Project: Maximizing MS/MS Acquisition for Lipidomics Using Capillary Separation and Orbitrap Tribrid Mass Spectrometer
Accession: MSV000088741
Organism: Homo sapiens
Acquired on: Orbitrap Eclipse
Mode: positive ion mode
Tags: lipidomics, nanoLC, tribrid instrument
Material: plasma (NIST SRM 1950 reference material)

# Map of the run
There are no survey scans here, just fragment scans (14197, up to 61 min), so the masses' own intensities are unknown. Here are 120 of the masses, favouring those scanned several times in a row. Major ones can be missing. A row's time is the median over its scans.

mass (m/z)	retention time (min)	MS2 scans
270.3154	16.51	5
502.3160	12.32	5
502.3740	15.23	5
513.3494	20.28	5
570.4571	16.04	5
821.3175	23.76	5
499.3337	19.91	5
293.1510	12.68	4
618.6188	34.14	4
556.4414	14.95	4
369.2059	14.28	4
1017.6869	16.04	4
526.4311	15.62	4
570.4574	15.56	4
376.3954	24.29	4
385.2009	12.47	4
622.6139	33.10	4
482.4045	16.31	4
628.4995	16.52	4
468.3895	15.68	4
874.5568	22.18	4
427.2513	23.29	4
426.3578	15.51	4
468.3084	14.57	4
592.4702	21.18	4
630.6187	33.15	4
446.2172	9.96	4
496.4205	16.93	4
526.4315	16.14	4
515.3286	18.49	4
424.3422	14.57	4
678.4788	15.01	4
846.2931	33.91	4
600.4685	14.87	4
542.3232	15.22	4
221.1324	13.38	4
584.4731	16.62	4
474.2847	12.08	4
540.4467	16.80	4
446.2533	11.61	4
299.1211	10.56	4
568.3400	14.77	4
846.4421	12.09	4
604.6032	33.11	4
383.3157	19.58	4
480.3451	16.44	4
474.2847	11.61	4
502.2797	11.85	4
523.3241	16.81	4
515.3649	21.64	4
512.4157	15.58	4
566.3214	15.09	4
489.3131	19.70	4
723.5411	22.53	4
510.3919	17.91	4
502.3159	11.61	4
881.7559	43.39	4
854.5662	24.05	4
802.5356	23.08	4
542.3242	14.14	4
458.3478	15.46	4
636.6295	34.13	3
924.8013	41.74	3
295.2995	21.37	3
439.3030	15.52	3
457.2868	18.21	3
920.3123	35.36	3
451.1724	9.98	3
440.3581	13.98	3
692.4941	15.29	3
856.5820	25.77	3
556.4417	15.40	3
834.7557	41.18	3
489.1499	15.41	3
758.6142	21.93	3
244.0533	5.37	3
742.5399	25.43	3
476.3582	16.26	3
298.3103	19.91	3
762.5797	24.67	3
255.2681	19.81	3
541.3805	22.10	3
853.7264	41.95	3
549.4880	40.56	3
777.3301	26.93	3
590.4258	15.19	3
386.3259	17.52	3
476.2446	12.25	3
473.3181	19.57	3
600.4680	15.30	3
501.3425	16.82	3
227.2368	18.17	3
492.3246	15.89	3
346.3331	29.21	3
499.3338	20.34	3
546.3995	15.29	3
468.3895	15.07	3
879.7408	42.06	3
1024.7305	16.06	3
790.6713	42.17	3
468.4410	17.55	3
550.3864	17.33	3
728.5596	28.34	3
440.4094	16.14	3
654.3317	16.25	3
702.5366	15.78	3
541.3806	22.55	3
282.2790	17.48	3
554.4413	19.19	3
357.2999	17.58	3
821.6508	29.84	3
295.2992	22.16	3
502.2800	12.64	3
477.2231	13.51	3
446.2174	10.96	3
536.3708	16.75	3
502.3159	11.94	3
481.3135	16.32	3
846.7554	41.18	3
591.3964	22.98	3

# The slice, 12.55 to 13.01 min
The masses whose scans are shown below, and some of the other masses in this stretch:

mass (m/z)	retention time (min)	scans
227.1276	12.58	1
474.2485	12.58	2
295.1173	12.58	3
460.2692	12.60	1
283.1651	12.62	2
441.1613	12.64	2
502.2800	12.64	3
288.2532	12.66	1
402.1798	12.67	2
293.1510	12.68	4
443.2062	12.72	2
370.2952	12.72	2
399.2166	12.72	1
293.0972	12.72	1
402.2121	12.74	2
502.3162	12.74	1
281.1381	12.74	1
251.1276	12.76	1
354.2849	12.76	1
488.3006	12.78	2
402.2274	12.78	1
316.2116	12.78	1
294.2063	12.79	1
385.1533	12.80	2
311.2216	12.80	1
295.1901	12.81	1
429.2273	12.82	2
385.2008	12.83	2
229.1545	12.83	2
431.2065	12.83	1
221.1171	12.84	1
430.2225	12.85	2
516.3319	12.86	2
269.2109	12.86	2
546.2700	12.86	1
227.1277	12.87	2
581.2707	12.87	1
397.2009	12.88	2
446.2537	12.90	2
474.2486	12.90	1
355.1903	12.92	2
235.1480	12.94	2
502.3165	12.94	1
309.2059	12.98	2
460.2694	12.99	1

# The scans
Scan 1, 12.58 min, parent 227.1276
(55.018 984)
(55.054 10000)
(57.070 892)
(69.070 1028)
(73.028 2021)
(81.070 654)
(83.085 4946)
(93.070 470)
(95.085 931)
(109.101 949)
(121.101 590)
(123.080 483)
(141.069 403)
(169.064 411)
C12H19O4+; most likely C12H18O4 as [M+H]+. No structure assigned.
Candidates for C12H18O4 [M+H]+, with the chance of each:
  1,6-Bis(acryloyloxy)hexane, C=CC(=O)OCCCCCCOC(=O)C=C: 0.47
  (3-methyl-5-prop-2-enoyloxypentyl) prop-2-enoate, C=CC(=O)OCCC(C)CCOC(=O)C=C: 0.07
  2-prop-2-enoyloxyhexyl prop-2-enoate, C=CC(=O)OCC(CCCC)OC(=O)C=C: 0.04
  5-prop-2-enoyloxyhexyl prop-2-enoate, C=CC(=O)OCCCCC(C)OC(=O)C=C: 0.04
  not listed: 0.38
Peak assignments:
  m/z 141.069 C11H9+
  m/z 123.080 C8H11O+
  m/z 121.101 C9H13+
  m/z 109.101 C8H13+
  m/z 95.085 C7H11+
  m/z 93.070 C7H9+
  m/z 83.085 C6H11+
  m/z 81.070 C6H9+
  m/z 73.028 C3H5O2+
  m/z 69.070 C5H9+
  m/z 57.070 C4H9+
  m/z 55.054 C4H7+
  m/z 55.018 C3H3O+

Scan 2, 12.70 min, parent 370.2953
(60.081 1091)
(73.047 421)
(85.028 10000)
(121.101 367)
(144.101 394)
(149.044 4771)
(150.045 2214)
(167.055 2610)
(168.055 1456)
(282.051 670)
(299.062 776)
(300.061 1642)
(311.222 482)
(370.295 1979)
Lipid: CAR 14:1 (C21H39NO4, [M+H]+).
Peak assignments:
  m/z 370.295 precursor
  m/z 85.028 C4H5O2+
  m/z 60.081 C3H10N+

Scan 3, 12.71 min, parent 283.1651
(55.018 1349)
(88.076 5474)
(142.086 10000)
Tentative composition C14H23N2O4+.
Peak assignments:
  m/z 142.086 C7H12NO2+
  m/z 88.076 C4H10NO+
  m/z 55.018 C3H3O+

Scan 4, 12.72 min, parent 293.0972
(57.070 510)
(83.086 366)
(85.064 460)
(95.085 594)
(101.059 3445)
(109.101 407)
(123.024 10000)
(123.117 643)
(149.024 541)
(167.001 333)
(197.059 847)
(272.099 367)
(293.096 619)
C19H14FO2+; most likely C19H13FO2 as [M+H]+. No structure assigned. Likely class: Benzene and substituted derivatives.
Candidates for C19H13FO2 [M+H]+, with the chance of each:
  (2-fluorophenyl)-(4-phenoxyphenyl)methanone, O=C(c1ccc(Oc2ccccc2)cc1)c1ccccc1F: 0.13
  (4-fluorophenyl)-(4-phenoxyphenyl)methanone, O=C(c1ccc(F)cc1)c1ccc(Oc2ccccc2)cc1: 0.05
  not listed: 0.82
Peak assignments:
  m/z 293.096 precursor
  m/z 197.059 C13H9O2+
  m/z 123.024 C7H4FO+

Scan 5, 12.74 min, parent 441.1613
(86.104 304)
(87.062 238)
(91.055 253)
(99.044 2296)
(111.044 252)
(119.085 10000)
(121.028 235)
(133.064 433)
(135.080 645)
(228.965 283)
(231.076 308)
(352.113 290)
Fragments with one fitting formula: 135.080 C9H11O+, 119.085 C9H11+, 99.044 C5H7O2+. No formula scored well. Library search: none.

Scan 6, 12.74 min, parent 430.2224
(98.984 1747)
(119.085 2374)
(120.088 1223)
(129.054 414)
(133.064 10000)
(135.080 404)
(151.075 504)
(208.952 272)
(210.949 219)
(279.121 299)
C24H32NO6+; most likely C24H28O6 as [M+NH4]+. No structure assigned. This scan alone may not settle the call.
Peak assignments:
  m/z 151.075 C9H11O2+
  m/z 135.080 C9H11O+
  m/z 133.064 C9H9O+
  m/z 129.054 C6H9O3+
  m/z 119.085 C9H11+

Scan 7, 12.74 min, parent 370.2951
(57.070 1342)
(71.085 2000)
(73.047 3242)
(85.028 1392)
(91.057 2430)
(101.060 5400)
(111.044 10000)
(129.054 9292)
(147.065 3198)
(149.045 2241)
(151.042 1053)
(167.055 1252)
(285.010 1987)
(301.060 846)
C21H40NO4+; most likely C21H36O4 as [M+NH4]+. No structure assigned. Likely class: Fatty Acyls.
Peak assignments:
  m/z 147.065 C6H11O4+
  m/z 129.054 C6H9O3+
  m/z 111.044 C6H7O2+
  m/z 101.060 C5H9O2+
  m/z 85.028 C4H5O2+
  m/z 71.085 C5H11+
  m/z 57.070 C4H9+

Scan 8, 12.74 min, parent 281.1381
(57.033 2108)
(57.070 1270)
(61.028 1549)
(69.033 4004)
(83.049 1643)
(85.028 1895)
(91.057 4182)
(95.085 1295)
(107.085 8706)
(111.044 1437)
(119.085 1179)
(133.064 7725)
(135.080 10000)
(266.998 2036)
Composition C15H21O5+; not identified further.
Peak assignments:
  m/z 135.080 C9H11O+
  m/z 133.064 C9H9O+
  m/z 119.085 C9H11+
  m/z 111.044 C6H7O2+
  m/z 107.085 C8H11+
  m/z 95.085 C7H11+
  m/z 85.028 C4H5O2+
  m/z 83.049 C5H7O+
  m/z 69.033 C4H5O+
  m/z 61.028 C2H5O2+
  m/z 57.070 C4H9+
  m/z 57.033 C3H5O+

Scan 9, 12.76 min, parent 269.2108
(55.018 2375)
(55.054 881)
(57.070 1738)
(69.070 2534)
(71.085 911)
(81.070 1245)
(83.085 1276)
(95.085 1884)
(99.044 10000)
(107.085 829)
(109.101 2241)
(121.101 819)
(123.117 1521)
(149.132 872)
C16H29O3+; most likely C16H28O3 as [M+H]+. No structure assigned.
Peak assignments:
  m/z 149.132 C11H17+
  m/z 123.117 C9H15+
  m/z 121.101 C9H13+
  m/z 109.101 C8H13+
  m/z 107.085 C8H11+
  m/z 99.044 C5H7O2+
  m/z 95.085 C7H11+
  m/z 83.085 C6H11+
  m/z 81.070 C6H9+
  m/z 71.085 C5H11+
  m/z 69.070 C5H9+
  m/z 57.070 C4H9+
  m/z 55.054 C4H7+
  m/z 55.018 C3H3O+

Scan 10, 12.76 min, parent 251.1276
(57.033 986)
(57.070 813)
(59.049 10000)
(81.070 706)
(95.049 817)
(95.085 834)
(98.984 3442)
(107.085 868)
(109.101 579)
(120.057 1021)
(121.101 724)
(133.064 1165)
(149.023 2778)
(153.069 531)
C14H19O4+; most likely C14H18O4 as [M+H]+. No structure assigned.
Candidates for C14H18O4 [M+H]+, with the chance of each:
  Dipropyl phthalate, CCCOC(=O)c1ccccc1C(=O)OCCC: 0.27
  CC1COC(c2ccc(C3OCC(C)O3)cc2)O1: 0.06
  ethyl 2-(4-acetylphenoxy)-2-methylpropanoate, CCOC(=O)C(C)(C)Oc1ccc(C(C)=O)cc1: 0.03
  CC(C)(O)C(=O)c1ccc(C(=O)C(C)(C)O)cc1: 0.03
  not listed: 0.61
Peak assignments:
  m/z 153.069 C12H9+
  m/z 149.023 C8H5O3+
  m/z 133.064 C9H9O+
  m/z 121.101 C9H13+
  m/z 120.057 C8H8O+•
  m/z 109.101 C8H13+
  m/z 107.085 C8H11+
  m/z 95.085 C7H11+
  m/z 95.049 C6H7O+
  m/z 81.070 C6H9+
  m/z 59.049 C3H7O+
  m/z 57.070 C4H9+
  m/z 57.033 C3H5O+

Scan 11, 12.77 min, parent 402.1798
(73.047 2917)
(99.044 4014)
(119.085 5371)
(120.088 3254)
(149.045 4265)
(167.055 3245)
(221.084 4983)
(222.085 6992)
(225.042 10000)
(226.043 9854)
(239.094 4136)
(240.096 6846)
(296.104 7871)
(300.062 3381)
Fragments with one fitting formula: 119.085 C9H11+, 99.044 C5H7O2+. No formula scored well. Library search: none.

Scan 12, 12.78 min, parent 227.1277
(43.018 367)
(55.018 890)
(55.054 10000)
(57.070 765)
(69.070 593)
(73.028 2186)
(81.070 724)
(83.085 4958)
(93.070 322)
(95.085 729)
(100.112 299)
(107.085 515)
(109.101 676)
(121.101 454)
C12H19O4+; most likely C12H18O4 as [M+H]+. No structure assigned.
Candidates for C12H18O4 [M+H]+, with the chance of each:
  1,6-Bis(acryloyloxy)hexane, C=CC(=O)OCCCCCCOC(=O)C=C: 0.47
  (3-methyl-5-prop-2-enoyloxypentyl) prop-2-enoate, C=CC(=O)OCCC(C)CCOC(=O)C=C: 0.07
  2-prop-2-enoyloxyhexyl prop-2-enoate, C=CC(=O)OCC(CCCC)OC(=O)C=C: 0.04
  5-prop-2-enoyloxyhexyl prop-2-enoate, C=CC(=O)OCCCCC(C)OC(=O)C=C: 0.04
  not listed: 0.38
Peak assignments:
  m/z 121.101 C9H13+
  m/z 109.101 C8H13+
  m/z 107.085 C8H11+
  m/z 95.085 C7H11+
  m/z 83.085 C6H11+
  m/z 81.070 C6H9+
  m/z 73.028 C3H5O2+
  m/z 69.070 C5H9+
  m/z 57.070 C4H9+
  m/z 55.054 C4H7+
  m/z 55.018 C3H3O+

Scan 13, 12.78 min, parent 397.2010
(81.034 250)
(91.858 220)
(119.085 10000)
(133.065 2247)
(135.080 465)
Tentative composition C24H29O5+.
Peak assignments:
  m/z 135.080 C9H11O+
  m/z 133.065 C9H9O+
  m/z 119.085 C9H11+

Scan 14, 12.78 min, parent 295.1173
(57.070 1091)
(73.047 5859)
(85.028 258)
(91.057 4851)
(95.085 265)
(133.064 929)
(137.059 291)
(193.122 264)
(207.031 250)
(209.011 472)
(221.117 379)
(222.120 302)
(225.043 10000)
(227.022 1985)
Reads as siloxane background ion.

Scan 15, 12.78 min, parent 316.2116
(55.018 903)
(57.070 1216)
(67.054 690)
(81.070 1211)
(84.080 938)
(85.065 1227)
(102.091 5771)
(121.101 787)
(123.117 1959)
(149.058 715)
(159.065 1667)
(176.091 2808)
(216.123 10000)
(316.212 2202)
[M+H]+ of C16H29NO5; a weak lead is COC(=O)CCC(=O)OCCN1C(C)(C)CC(O)CC1(C)C or something close to it.
Candidates for C16H29NO5 [M+H]+, with the chance of each:
  COC(=O)CCC(=O)OCCN1C(C)(C)CC(O)CC1(C)C: 0.37
  C=C(CC(=O)OC)OOCCN1C(C)(C)CC(O)CC1(C)C: 0.06
  COC(=O)CCC(=O)OCCN1C(C)(C)CCC(O)C1(C)C: 0.03
  not listed: 0.54
Peak assignments:
  m/z 316.212 precursor
  m/z 216.123 C10H18NO4+
  m/z 176.091 C7H14NO4+
  m/z 159.065 C7H11O4+
  m/z 123.117 C9H15+
  m/z 121.101 C9H13+
  m/z 102.091 C5H12NO+
  m/z 85.065 C5H9O+
  m/z 84.080 C5H10N+
  m/z 81.070 C6H9+
  m/z 67.054 C5H7+
  m/z 57.070 C4H9+
  m/z 55.018 C3H3O+

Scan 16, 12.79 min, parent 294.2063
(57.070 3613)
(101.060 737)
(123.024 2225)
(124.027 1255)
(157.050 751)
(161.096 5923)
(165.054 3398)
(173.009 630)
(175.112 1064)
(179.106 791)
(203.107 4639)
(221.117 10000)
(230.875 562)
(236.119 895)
Composition C17H28NO3+; not identified further.
Peak assignments:
  m/z 221.117 C13H17O3+
  m/z 179.106 C11H15O2+
  m/z 175.112 C12H15O+
  m/z 165.054 C9H9O3+
  m/z 161.096 C11H13O+
  m/z 101.060 C5H9O2+
  m/z 57.070 C4H9+

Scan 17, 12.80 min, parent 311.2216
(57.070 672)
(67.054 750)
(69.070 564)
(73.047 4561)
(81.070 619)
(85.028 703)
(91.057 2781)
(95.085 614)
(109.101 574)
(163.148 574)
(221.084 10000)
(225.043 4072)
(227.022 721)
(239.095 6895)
Reads as siloxane background ion.

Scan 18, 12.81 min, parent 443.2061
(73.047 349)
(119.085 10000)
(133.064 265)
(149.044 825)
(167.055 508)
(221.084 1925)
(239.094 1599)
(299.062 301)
Fragments with one fitting formula: 149.044 C5H9O5+, 119.085 C9H11+. Tentative formulas, best first: C17H35N2O9S+, score 0.09. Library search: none.

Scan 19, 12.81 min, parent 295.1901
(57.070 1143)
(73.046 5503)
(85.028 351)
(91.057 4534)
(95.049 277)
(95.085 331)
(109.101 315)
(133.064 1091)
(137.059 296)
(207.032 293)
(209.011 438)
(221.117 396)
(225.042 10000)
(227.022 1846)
Reads as siloxane background ion.

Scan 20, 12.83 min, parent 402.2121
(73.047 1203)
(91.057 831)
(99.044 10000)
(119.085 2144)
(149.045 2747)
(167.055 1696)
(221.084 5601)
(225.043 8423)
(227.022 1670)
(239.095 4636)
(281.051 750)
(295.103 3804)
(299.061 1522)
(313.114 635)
Reads as siloxane background ion.

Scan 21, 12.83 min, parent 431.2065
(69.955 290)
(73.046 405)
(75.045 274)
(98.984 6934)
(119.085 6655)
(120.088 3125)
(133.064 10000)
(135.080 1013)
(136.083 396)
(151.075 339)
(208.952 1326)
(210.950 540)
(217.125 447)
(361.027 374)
Composition C24H31O7+; not identified further.
Peak assignments:
  m/z 135.080 C9H11O+
  m/z 133.064 C9H9O+
  m/z 119.085 C9H11+

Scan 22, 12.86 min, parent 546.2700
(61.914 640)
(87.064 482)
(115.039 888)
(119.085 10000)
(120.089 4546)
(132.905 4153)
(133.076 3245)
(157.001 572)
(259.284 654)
Fragments with one fitting formula: 133.076 C8H9N2+, 119.085 C9H11+, 115.039 C5H7O3+. No formula scored well. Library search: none.

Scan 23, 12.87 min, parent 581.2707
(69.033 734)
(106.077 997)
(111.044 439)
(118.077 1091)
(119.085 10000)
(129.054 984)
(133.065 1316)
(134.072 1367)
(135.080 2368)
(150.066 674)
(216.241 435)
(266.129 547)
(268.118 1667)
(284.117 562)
Fragments with one fitting formula: 135.080 C9H11O+, 129.054 C6H9O3+, 119.085 C9H11+, 69.033 C4H5O+. No formula scored well. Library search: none.

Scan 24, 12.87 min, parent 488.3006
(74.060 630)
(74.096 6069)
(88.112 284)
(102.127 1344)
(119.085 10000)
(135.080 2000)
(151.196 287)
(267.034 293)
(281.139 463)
Formula only (level 4): ion C28H42NO6+; adduct uncertain.
Peak assignments:
  m/z 281.139 C15H21O5+
  m/z 135.080 C9H11O+
  m/z 119.085 C9H11+
  m/z 102.127 C6H16N+
  m/z 74.096 C4H12N+
  m/z 74.060 C3H8NO+

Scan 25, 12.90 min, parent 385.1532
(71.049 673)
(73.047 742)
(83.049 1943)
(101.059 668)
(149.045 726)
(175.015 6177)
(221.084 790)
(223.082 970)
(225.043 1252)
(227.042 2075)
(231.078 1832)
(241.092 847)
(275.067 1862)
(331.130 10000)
Fragments with one fitting formula: 101.059 C5H9O2+, 83.049 C5H7O+, 71.049 C4H7O+. No formula scored well. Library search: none.

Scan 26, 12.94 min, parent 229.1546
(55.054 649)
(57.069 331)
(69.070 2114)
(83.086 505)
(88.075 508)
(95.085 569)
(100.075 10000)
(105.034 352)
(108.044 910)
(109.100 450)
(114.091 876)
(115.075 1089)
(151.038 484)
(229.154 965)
Tentative composition C11H21N2O3+.
Peak assignments:
  m/z 229.154 precursor
  m/z 115.075 C6H11O2+
  m/z 114.091 C6H12NO+
  m/z 109.100 C8H13+
  m/z 108.044 C6H6NO+
  m/z 100.075 C5H10NO+
  m/z 95.085 C7H11+
  m/z 88.075 C4H10NO+
  m/z 83.086 C6H11+
  m/z 69.070 C5H9+
  m/z 55.054 C4H7+

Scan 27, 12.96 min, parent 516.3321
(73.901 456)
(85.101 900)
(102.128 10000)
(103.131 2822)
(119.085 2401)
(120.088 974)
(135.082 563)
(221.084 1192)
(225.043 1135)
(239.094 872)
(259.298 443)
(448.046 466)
Fragments with one fitting formula: 119.085 C9H11+, 102.128 C6H16N+, 85.101 C6H13+. No formula scored well. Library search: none.

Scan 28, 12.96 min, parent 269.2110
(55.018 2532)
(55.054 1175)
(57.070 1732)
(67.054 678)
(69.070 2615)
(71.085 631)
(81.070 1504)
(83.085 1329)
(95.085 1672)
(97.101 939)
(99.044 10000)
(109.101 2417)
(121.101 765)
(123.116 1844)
Composition C16H29O3+; not identified further.
Peak assignments:
  m/z 123.116 C9H15+
  m/z 121.101 C9H13+
  m/z 109.101 C8H13+
  m/z 99.044 C5H7O2+
  m/z 97.101 C7H13+
  m/z 95.085 C7H11+
  m/z 83.085 C6H11+
  m/z 81.070 C6H9+
  m/z 71.085 C5H11+
  m/z 69.070 C5H9+
  m/z 67.054 C5H7+
  m/z 57.070 C4H9+
  m/z 55.054 C4H7+
  m/z 55.018 C3H3O+

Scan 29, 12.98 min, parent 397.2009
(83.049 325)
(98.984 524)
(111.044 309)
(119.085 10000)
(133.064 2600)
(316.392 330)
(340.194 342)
Composition C24H29O5+; not identified further.
Peak assignments:
  m/z 133.064 C9H9O+
  m/z 119.085 C9H11+

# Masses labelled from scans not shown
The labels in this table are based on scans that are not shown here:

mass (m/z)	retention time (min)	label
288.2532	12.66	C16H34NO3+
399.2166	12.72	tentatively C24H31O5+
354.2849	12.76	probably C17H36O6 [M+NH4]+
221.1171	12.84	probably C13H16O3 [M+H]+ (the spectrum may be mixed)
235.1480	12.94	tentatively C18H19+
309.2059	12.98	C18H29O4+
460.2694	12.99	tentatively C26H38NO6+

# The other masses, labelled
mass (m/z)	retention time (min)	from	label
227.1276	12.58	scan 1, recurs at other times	probably C12H18O4 [M+H]+ (perhaps background, or a peak's tail)
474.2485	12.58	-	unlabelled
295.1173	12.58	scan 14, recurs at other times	probably a siloxane background ion (perhaps background, or a peak's tail)
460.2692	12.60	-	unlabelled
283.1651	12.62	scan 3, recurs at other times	tentatively C14H23N2O4+ (perhaps background, or a peak's tail)
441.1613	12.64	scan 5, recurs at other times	unlabelled (perhaps background, or a peak's tail)
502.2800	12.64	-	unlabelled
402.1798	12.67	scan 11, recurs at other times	unlabelled (perhaps background, or a peak's tail)
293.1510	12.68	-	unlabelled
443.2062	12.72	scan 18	unlabelled
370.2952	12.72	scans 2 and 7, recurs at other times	CAR 14:1, C21H39NO4 [M+H]+ (perhaps background, or a peak's tail)
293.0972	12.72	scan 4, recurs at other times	probably C19H13FO2 [M+H]+ (perhaps background, or a peak's tail)
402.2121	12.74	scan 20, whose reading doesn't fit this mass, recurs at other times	unlabelled (perhaps background, or a peak's tail)
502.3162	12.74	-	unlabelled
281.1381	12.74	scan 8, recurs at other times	C15H21O5+ (perhaps background, or a peak's tail)
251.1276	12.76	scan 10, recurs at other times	probably C14H18O4 [M+H]+ (perhaps background, or a peak's tail)
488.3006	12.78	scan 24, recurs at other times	C28H42NO6+ (perhaps background, or a peak's tail)
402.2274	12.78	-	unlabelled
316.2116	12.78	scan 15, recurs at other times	tentatively COC(=O)CCC(=O)OCCN1C(C)(C)CC(O)CC1(C)C or an isomer, C16H29NO5 [M+H]+, usually a lab contaminant (perhaps background, or a peak's tail)
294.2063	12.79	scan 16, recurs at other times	C17H28NO3+ (perhaps background, or a peak's tail)
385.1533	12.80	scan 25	unlabelled
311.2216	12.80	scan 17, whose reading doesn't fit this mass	unlabelled
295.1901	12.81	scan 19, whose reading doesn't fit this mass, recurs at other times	unlabelled (perhaps background, or a peak's tail)
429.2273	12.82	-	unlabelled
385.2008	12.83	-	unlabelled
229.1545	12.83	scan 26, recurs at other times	tentatively C11H21N2O3+ (perhaps background, or a peak's tail)
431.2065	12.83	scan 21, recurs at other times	C24H31O7+ (perhaps background, or a peak's tail)
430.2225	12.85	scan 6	probably C24H28O6 [M+NH4]+
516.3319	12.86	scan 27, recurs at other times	unlabelled (perhaps background, or a peak's tail)
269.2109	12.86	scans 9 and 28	probably C16H28O3 [M+H]+
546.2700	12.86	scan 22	unlabelled
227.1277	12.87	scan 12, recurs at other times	probably C12H18O4 [M+H]+ (perhaps background, or a peak's tail)
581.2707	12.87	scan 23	unlabelled
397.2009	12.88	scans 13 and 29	tentatively C24H29O5+
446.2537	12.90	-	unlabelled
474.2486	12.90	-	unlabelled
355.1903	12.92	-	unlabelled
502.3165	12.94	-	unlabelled